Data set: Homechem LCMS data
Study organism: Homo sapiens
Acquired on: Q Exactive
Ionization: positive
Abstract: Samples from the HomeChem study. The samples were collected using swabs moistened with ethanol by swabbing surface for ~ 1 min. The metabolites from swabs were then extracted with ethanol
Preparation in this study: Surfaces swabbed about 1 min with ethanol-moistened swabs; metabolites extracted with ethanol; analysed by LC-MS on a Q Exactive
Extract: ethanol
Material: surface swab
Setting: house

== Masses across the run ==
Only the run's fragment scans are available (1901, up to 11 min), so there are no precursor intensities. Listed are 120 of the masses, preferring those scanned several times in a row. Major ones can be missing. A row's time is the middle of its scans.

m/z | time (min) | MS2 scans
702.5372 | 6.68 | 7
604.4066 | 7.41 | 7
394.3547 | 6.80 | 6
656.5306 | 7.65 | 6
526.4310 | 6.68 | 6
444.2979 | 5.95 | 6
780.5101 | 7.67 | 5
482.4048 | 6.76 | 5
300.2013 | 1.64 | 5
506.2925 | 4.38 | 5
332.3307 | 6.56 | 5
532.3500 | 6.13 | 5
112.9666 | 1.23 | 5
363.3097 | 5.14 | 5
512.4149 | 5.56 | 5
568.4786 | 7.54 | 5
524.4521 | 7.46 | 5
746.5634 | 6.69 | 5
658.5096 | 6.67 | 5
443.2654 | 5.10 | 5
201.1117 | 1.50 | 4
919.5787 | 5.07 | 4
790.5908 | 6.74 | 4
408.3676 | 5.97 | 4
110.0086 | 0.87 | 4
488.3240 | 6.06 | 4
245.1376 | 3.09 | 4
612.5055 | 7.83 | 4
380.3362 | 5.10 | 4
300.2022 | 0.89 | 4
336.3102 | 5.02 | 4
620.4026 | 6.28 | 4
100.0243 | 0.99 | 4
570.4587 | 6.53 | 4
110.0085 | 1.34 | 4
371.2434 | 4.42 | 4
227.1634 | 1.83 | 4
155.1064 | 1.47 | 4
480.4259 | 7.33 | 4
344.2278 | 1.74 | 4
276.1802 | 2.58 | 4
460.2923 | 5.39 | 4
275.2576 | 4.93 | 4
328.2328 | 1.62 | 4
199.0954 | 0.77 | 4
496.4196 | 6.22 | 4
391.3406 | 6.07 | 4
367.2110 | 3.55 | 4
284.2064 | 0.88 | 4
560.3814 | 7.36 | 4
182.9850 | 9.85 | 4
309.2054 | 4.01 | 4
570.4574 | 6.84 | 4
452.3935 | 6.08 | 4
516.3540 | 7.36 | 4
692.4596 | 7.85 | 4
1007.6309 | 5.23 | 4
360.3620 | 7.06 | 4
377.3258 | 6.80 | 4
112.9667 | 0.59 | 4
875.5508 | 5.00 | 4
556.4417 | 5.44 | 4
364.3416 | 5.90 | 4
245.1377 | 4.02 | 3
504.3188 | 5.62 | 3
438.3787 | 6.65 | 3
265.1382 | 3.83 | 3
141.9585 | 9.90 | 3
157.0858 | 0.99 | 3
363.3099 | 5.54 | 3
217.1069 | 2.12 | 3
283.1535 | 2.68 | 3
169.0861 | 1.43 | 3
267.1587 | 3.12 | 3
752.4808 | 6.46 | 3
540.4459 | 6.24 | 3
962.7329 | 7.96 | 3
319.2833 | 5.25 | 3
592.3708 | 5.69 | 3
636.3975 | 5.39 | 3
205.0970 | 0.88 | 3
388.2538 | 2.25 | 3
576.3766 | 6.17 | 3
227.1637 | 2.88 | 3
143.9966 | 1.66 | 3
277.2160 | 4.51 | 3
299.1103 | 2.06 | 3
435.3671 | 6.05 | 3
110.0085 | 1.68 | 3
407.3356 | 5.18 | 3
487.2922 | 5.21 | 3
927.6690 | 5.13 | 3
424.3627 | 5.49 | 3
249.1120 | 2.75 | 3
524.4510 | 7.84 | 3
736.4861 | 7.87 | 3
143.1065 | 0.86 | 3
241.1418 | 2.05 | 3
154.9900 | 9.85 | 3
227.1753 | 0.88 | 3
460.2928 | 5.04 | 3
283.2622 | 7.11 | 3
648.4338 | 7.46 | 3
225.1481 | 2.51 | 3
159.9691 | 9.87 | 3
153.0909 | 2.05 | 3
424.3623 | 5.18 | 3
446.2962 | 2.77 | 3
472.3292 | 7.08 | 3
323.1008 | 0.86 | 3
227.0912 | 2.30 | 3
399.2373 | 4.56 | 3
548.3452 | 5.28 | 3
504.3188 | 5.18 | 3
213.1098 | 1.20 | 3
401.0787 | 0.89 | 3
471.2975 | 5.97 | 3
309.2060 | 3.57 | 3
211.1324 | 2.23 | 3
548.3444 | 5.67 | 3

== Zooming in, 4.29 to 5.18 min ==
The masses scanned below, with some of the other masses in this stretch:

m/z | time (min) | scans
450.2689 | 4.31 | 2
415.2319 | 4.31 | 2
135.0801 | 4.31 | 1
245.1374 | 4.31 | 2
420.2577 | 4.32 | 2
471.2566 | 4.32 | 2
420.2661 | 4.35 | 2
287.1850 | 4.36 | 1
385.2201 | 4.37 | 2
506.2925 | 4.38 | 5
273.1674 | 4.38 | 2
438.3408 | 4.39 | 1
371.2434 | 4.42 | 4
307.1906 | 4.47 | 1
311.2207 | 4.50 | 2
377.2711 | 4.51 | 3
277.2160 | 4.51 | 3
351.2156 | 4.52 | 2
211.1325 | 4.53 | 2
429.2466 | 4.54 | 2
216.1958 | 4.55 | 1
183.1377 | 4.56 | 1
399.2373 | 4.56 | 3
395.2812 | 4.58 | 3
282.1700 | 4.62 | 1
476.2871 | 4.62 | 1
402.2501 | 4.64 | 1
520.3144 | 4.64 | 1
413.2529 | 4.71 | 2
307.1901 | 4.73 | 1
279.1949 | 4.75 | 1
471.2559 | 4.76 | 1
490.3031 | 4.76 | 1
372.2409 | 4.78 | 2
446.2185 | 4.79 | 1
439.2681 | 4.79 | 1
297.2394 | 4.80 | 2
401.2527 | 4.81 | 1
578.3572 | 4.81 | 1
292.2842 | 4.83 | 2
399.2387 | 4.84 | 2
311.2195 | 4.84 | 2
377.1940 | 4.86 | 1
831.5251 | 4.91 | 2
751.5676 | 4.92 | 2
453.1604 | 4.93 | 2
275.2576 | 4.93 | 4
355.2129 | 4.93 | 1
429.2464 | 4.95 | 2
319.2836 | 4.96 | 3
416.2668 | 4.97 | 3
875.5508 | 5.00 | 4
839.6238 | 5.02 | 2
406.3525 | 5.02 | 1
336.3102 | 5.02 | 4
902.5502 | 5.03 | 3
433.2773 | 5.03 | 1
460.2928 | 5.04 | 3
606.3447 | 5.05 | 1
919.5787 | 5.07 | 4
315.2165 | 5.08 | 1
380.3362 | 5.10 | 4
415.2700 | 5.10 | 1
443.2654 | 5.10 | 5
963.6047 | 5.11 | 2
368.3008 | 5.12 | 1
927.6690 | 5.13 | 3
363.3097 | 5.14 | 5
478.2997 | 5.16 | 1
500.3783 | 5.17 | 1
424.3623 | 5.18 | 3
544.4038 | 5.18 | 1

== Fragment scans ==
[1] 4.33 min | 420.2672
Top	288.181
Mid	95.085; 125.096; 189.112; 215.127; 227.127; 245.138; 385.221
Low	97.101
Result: Fragments with one fitting formula: 125.096 C8H13O+, 95.085 C7H11+.

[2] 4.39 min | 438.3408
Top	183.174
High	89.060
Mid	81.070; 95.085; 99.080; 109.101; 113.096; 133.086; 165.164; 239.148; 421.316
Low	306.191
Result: Assigned product ions: 183.174 C12H23O+, 133.086 C6H13O3+, 89.060 C4H9O2+. C22H48NO7+; most likely C22H44O7 as [M+NH4]+. No structure assigned. Class: Organooxygen compounds.

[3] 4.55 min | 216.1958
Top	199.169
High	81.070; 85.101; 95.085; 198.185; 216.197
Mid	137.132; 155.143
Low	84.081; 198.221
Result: Fragment formulas: 199.169 C12H23O2+, 198.185 C12H24NO+, 95.085 C7H11+, 85.101 C6H13+. Ion formula C12H26NO2+; adduct and structure open. Class: Organonitrogen compounds.

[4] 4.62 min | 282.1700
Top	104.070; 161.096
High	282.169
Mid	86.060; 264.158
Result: Peaks explained: 264.158 C15H22NO3+, 161.096 C11H13O+, 104.070 C4H10NO2+, 86.060 C4H8NO+. C15H24NO4+; most likely C15H23NO4 as [M+H]+. No structure assigned.
Chance of each structure for C15H23NO4 [M+H]+:
  CC(C)(C)c1ccc(C(=O)NC(CO)(CO)CO)cc1: 19%
  CCCCc1ccc(C(=O)NC(CO)(CO)CO)cc1: 4%
  something else: 77%

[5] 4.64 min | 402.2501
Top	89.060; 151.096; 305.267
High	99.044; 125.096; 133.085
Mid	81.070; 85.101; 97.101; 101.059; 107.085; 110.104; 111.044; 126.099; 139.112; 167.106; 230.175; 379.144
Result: Fragments with one fitting formula: 151.096 C6H15O4+, 133.085 C6H13O3+, 125.096 C8H13O+, 99.044 C5H7O2+, 89.060 C4H9O2+. Often a marker: 133.085 (polyethylene glycol unit), 89.060 (polyethylene glycol unit); isomers are possible.

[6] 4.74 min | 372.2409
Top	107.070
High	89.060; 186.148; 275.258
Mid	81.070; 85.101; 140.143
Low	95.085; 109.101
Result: Peaks explained: 275.258 C16H35O3+, 186.148 C10H20NO2+, 107.070 C4H11O3+, 89.060 C4H9O2+, 85.101 C6H13+, 81.070 C6H9+. Ion formula C16H38NO6S+; adduct and structure open. Class: Organic sulfuric acids and derivatives.

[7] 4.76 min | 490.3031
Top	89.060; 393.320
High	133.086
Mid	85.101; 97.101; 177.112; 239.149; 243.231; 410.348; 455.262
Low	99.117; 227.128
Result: Fragment formulas: 393.320 C21H45O6+, 133.086 C6H13O3+, 89.060 C4H9O2+. C21H48NO9S+; most likely C21H44O9S as [M+NH4]+. No structure assigned. Class: Organic sulfuric acids and derivatives.
Chance of each structure for C21H44O9S [M+NH4]+:
  CCCCCCCCCCCOCCOCCOCCOCCOCCOS(=O)(=O)O (in silico): 19%
  something else: 81%

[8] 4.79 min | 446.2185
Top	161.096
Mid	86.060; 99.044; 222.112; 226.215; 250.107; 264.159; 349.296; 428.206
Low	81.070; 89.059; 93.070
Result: Fragments with one fitting formula: 99.044 C5H7O2+, 86.060 C4H8NO+.

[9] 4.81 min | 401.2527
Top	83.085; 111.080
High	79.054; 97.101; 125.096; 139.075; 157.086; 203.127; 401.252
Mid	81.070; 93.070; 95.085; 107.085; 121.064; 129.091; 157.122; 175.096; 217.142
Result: Ion C21H37O7+; neutral C21H36O7, RDBE 4; structure open.

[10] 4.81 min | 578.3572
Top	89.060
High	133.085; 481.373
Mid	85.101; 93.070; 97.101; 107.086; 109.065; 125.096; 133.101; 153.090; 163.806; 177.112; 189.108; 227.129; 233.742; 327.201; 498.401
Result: Peaks explained: 481.373 C25H53O8+, 177.112 C8H17O4+, 133.085 C6H13O3+, 125.096 C8H13O+, 89.060 C4H9O2+, 85.101 C6H13+. C25H56NO11S+; most likely C25H52O11S as [M+NH4]+. No structure assigned. Class: Organic sulfuric acids and derivatives.
Chance of each structure for C25H52O11S [M+NH4]+:
  CCCCCCCCCCCOCCOCCOCCOCCOCCOCCOCCOS(=O)(=O)O: 52%
  something else: 48%

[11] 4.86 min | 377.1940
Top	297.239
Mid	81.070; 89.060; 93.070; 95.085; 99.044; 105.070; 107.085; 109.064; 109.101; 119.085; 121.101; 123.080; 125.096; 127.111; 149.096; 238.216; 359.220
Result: Ion formula probably C19H30NaO6+. This ion alone may not settle the call. Much of the strong signal is not assigned to this ion.

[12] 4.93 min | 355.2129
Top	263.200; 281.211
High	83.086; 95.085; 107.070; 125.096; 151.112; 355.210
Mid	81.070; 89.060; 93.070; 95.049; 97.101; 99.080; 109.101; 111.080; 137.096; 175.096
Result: Fragment formulas: 281.211 C17H29O3+, 263.200 C17H27O2+. Ion formula probably C19H31O6+.

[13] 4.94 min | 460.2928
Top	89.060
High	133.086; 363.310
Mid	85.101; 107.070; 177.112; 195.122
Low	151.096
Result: Assigned product ions: 363.310 C20H43O5+, 133.086 C6H13O3+, 89.060 C4H9O2+. Likely CCCCCCCCCCCCOCCOCCOCCOCCOS(=O)(=O)O or a close isomer (C20H42O8S, [M+NH4]+). Class: Organic sulfuric acids and derivatives.

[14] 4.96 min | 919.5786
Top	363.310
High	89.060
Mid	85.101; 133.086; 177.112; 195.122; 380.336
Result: Fragments with one fitting formula: 133.086 C6H13O3+, 89.060 C4H9O2+, 85.101 C6H13+. Often a marker: 133.086 (polyethylene glycol unit), 89.060 (polyethylene glycol unit); isomers are possible.

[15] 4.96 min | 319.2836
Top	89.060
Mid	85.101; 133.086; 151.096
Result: Peaks explained: 151.096 C6H15O4+, 85.101 C6H13+. Putatively Triethylene Glycol Monododecyl Ether (C18H38O4, [M+H]+): CCCCCCCCCCCCOCCOCCOCCO Chain isomers are possible.

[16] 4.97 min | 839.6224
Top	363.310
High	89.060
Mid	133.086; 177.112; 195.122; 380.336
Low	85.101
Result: Fragments with one fitting formula: 133.086 C6H13O3+, 89.060 C4H9O2+. Often a marker: 133.086 (polyethylene glycol unit), 89.060 (polyethylene glycol unit); isomers are possible.

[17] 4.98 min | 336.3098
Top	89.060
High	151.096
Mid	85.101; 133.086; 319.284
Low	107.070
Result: Comes out with scan 15, and together they fit one molecule, C18H38O4, as [M+H]+ there and [M+NH4]+ here. Losses from the precursor: NH3 to 319.284. Fragments: 319.284 C18H39O4+, 151.096 C6H15O4+, 107.070 C4H11O3+, 85.101 C6H13+. Likely Triethylene Glycol Monododecyl Ether, CCCCCCCCCCCCOCCOCCOCCO or a close isomer (C18H38O4, [M+NH4]+). Class: Organooxygen compounds.

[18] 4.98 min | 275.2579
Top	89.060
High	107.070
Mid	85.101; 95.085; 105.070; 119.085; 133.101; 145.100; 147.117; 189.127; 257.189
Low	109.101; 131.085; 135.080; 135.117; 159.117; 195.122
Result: Fragments: 107.070 C4H11O3+, 95.085 C7H11+, 85.101 C6H13+. Tentatively 2-(2-dodecoxyethoxy)ethanol, CCCCCCCCCCCCOCCOCCO or a related isomer (C16H34O3, [M+H]+). Class: Organooxygen compounds.
Chance of each structure for C16H34O3 [M+H]+:
  2-(2-dodecoxyethoxy)ethanol, CCCCCCCCCCCCOCCOCCO: 41%
  something else: 59%

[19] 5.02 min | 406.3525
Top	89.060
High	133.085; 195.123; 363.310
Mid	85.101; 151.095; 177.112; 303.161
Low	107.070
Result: Fragment formulas: 363.310 C20H43O5+, 195.123 C8H19O5+, 151.095 C6H15O4+, 107.070 C4H11O3+, 85.101 C6H13+. Ion formula C22H48NO5+; adduct and structure open. Class: Organooxygen compounds.

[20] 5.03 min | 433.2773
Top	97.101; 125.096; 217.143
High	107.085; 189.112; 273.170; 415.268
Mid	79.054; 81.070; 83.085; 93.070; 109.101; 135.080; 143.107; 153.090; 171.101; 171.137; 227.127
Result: Fragments: 217.143 C11H21O4+, 125.096 C8H13O+, 97.101 C7H13+. Ion formula probably C22H41O8+.

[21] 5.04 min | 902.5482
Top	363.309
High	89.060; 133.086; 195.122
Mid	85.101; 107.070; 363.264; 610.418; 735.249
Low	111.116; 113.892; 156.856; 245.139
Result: Comes out with scan 13, and together they fit one molecule, C20H42O8S, as [M+NH4]+ there and [2M+NH4]+ here. Tentatively CCCCCCCCCCCCOCCOCCOCCOCCOS(=O)(=O)O or a related isomer (C20H42O8S, [2M+NH4]+). Class: Organic sulfuric acids and derivatives. This ion alone may not settle the call.

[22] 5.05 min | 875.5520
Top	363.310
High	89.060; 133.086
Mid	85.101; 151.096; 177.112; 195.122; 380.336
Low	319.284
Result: Fragments with one fitting formula: 133.086 C6H13O3+, 89.060 C4H9O2+, 85.101 C6H13+. Often a marker: 133.086 (polyethylene glycol unit), 89.060 (polyethylene glycol unit); isomers are possible.

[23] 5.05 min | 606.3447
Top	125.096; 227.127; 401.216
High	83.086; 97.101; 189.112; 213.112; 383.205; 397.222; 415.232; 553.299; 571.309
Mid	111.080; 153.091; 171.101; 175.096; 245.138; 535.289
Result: Losses from the precursor: H2O + NH3 to 571.309. Peaks explained: 401.216 C20H33O8+, 227.127 C12H19O4+, 125.096 C8H13O+. Ion formula probably C29H52NO12+.

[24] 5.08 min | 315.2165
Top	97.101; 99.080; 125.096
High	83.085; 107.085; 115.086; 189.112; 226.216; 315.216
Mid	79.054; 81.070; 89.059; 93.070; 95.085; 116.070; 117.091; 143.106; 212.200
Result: Fragments: 125.096 C8H13O+, 99.080 C6H11O+, 97.101 C7H13+. Ion formula probably C17H31O5+.

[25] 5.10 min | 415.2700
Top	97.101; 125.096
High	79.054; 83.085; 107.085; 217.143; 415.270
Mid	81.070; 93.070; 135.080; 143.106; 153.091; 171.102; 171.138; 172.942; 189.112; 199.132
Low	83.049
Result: Fragments with one fitting formula: 125.096 C8H13O+, 107.085 C8H11+, 97.101 C7H13+, 83.085 C6H11+, 79.054 C6H7+. Tentative formulas, best first: C22H39O7+ 0.25.

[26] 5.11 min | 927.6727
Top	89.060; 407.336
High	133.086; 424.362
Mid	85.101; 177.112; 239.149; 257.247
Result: Fragments with one fitting formula: 133.086 C6H13O3+, 89.060 C4H9O2+, 85.101 C6H13+. Often a marker: 133.086 (polyethylene glycol unit), 89.060 (polyethylene glycol unit); isomers are possible.

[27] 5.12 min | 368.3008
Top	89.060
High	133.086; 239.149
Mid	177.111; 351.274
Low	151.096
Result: Losses from the precursor: NH3 to 351.274. Fragments: 351.274 C18H39O6+, 239.149 C10H23O6+, 177.111 C8H17O4+, 151.096 C6H15O4+, 133.086 C6H13O3+, 89.060 C4H9O2+. Likely 3,6,9,12,15-Pentaoxatricosan-1-ol, CCCCCCCCOCCOCCOCCOCCOCCO (C18H38O6, [M+NH4]+). Class: Organooxygen compounds.
Chance of each structure for C18H38O6 [M+NH4]+:
  3,6,9,12,15-Pentaoxatricosan-1-ol, CCCCCCCCOCCOCCOCCOCCOCCO: 71%
  something else: 29%

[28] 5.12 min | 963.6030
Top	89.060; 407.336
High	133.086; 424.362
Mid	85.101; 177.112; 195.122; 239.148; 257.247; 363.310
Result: Fragments with one fitting formula: 133.086 C6H13O3+, 89.060 C4H9O2+, 85.101 C6H13+. Often a marker: 133.086 (polyethylene glycol unit), 89.060 (polyethylene glycol unit); isomers are possible.

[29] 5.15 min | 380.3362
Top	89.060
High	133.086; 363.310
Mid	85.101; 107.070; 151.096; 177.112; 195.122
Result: Losses from the precursor: NH3 to 363.310. Peaks explained: 363.310 C20H43O5+, 195.122 C8H19O5+, 85.101 C6H13+. Likely 3,6,9,12-Tetraoxatetracosan-1-ol, CCCCCCCCCCCCOCCOCCOCCOCCO or a close isomer (C20H42O5, [M+NH4]+). Class: Organooxygen compounds.

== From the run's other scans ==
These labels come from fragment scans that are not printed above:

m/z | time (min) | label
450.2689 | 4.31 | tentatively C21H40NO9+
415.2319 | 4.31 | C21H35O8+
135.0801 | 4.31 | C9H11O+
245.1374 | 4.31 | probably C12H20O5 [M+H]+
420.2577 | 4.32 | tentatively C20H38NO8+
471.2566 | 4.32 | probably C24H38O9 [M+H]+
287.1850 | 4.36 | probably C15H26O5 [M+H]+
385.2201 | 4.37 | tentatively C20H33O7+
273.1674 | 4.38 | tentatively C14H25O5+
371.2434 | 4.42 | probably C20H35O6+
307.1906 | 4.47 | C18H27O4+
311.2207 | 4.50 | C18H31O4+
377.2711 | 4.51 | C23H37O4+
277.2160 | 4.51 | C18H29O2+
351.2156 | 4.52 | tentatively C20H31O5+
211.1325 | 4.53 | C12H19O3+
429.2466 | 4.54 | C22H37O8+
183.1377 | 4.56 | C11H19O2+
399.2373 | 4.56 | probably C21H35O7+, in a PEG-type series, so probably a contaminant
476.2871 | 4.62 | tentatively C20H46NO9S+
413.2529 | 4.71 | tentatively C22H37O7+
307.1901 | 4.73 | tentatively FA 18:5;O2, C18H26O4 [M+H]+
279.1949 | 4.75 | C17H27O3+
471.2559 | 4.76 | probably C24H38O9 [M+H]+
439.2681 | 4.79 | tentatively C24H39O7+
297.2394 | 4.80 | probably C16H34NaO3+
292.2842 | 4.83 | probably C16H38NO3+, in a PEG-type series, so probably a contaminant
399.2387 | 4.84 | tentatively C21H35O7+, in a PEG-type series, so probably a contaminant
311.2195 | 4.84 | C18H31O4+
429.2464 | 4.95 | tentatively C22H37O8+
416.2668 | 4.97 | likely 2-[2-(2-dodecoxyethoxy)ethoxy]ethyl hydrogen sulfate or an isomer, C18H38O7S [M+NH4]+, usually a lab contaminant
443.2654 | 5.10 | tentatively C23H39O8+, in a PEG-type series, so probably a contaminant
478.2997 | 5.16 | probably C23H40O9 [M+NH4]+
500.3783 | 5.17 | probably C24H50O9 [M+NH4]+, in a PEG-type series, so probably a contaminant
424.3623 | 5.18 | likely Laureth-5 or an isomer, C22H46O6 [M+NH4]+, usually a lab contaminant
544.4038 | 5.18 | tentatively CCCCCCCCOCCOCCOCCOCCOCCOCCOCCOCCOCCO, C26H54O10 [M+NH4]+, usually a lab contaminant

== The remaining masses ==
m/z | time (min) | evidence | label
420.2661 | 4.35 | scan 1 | unknown
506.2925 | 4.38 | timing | probably [2M+NH4]+ of the molecule that gives 245.1374 (C12H20O5)
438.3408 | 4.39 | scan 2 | probably C22H44O7 [M+NH4]+
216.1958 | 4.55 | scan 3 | C12H26NO2+
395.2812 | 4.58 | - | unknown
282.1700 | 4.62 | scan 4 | probably C15H23NO4 [M+H]+
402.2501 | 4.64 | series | likely a PEG-type polymer or detergent, one of a series 44.026 Da apart in neutral mass
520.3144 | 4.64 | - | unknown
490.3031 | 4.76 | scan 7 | probably C21H44O9S [M+NH4]+, in a PEG-type series, so probably a contaminant
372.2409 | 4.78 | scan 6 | C16H38NO6S+, in a PEG-type series, so probably a contaminant
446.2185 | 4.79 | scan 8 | unknown
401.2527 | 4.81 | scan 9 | C21H37O7+
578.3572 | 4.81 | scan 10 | probably C25H52O11S [M+NH4]+, in a PEG-type series, so probably a contaminant
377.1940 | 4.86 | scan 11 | tentatively C19H30NaO6+ (the spectrum may be mixed)
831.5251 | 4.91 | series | likely a PEG-type polymer or detergent, one of a series 44.026 Da apart in neutral mass
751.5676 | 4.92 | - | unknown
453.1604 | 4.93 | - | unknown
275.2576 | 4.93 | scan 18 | tentatively 2-(2-dodecoxyethoxy)ethanol or an isomer, C16H34O3 [M+H]+, usually a lab contaminant
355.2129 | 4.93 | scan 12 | tentatively C19H31O6+, in a PEG-type series, so probably a contaminant
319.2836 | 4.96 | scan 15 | putatively Triethylene Glycol Monododecyl Ether or an isomer, C18H38O4 [M+H]+, usually a lab contaminant
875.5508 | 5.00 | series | likely a PEG-type polymer or detergent, one of a series 44.026 Da apart in neutral mass
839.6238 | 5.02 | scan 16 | unknown
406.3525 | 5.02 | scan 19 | C22H48NO5+
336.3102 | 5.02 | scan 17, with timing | probably [M+NH4]+ of the molecule that gives 319.2836 (putatively Triethylene Glycol Monododecyl Ether or an isomer), usually a lab contaminant
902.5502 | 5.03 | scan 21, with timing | probably [2M+NH4]+ of the molecule that gives 460.2928 (likely CCCCCCCCCCCCOCCOCCOCCOCCOS(=O)(=O)O or an isomer), usually a lab contaminant
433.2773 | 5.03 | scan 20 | tentatively C22H41O8+
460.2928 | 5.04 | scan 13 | likely CCCCCCCCCCCCOCCOCCOCCOCCOS(=O)(=O)O or an isomer, C20H42O8S [M+NH4]+, usually a lab contaminant
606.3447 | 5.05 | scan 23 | tentatively C29H52NO12+
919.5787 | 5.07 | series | likely a PEG-type polymer or detergent, one of a series 44.026 Da apart in neutral mass
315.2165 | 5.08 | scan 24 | tentatively C17H31O5+
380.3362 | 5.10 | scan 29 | likely 3,6,9,12-Tetraoxatetracosan-1-ol or an isomer, C20H42O5 [M+NH4]+, usually a lab contaminant
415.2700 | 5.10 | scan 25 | unknown
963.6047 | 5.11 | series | likely a PEG-type polymer or detergent, one of a series 44.026 Da apart in neutral mass
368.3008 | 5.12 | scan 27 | likely 3,6,9,12,15-Pentaoxatricosan-1-ol, C18H38O6 [M+NH4]+, usually a lab contaminant
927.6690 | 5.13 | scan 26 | unknown
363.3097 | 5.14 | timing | probably [M+H]+ of the molecule that gives 380.3362 (likely 3,6,9,12-Tetraoxatetracosan-1-ol or an isomer), usually a lab contaminant

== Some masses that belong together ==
- At 4.31 min, 2 masses probably come from one molecule, C12H20O5: 245.1374 [M+H]+ and 506.2925 [2M+NH4]+.
- At 4.96 min, 2 masses probably come from one molecule, putatively Triethylene Glycol Monododecyl Ether or an isomer (C18H38O4), usually a lab contaminant: 319.2836 [M+H]+ and 336.3102 [M+NH4]+.
- At 5.04 min, 2 masses probably come from one molecule, likely CCCCCCCCCCCCOCCOCCOCCOCCOS(=O)(=O)O or an isomer (C20H42O8S), usually a lab contaminant: 460.2928 [M+NH4]+ and 902.5502 [2M+NH4]+.
- At 5.10 min, 2 masses probably come from one molecule, likely 3,6,9,12-Tetraoxatetracosan-1-ol or an isomer (C20H42O5), usually a lab contaminant: 380.3362 [M+NH4]+ and 363.3097 [M+H]+.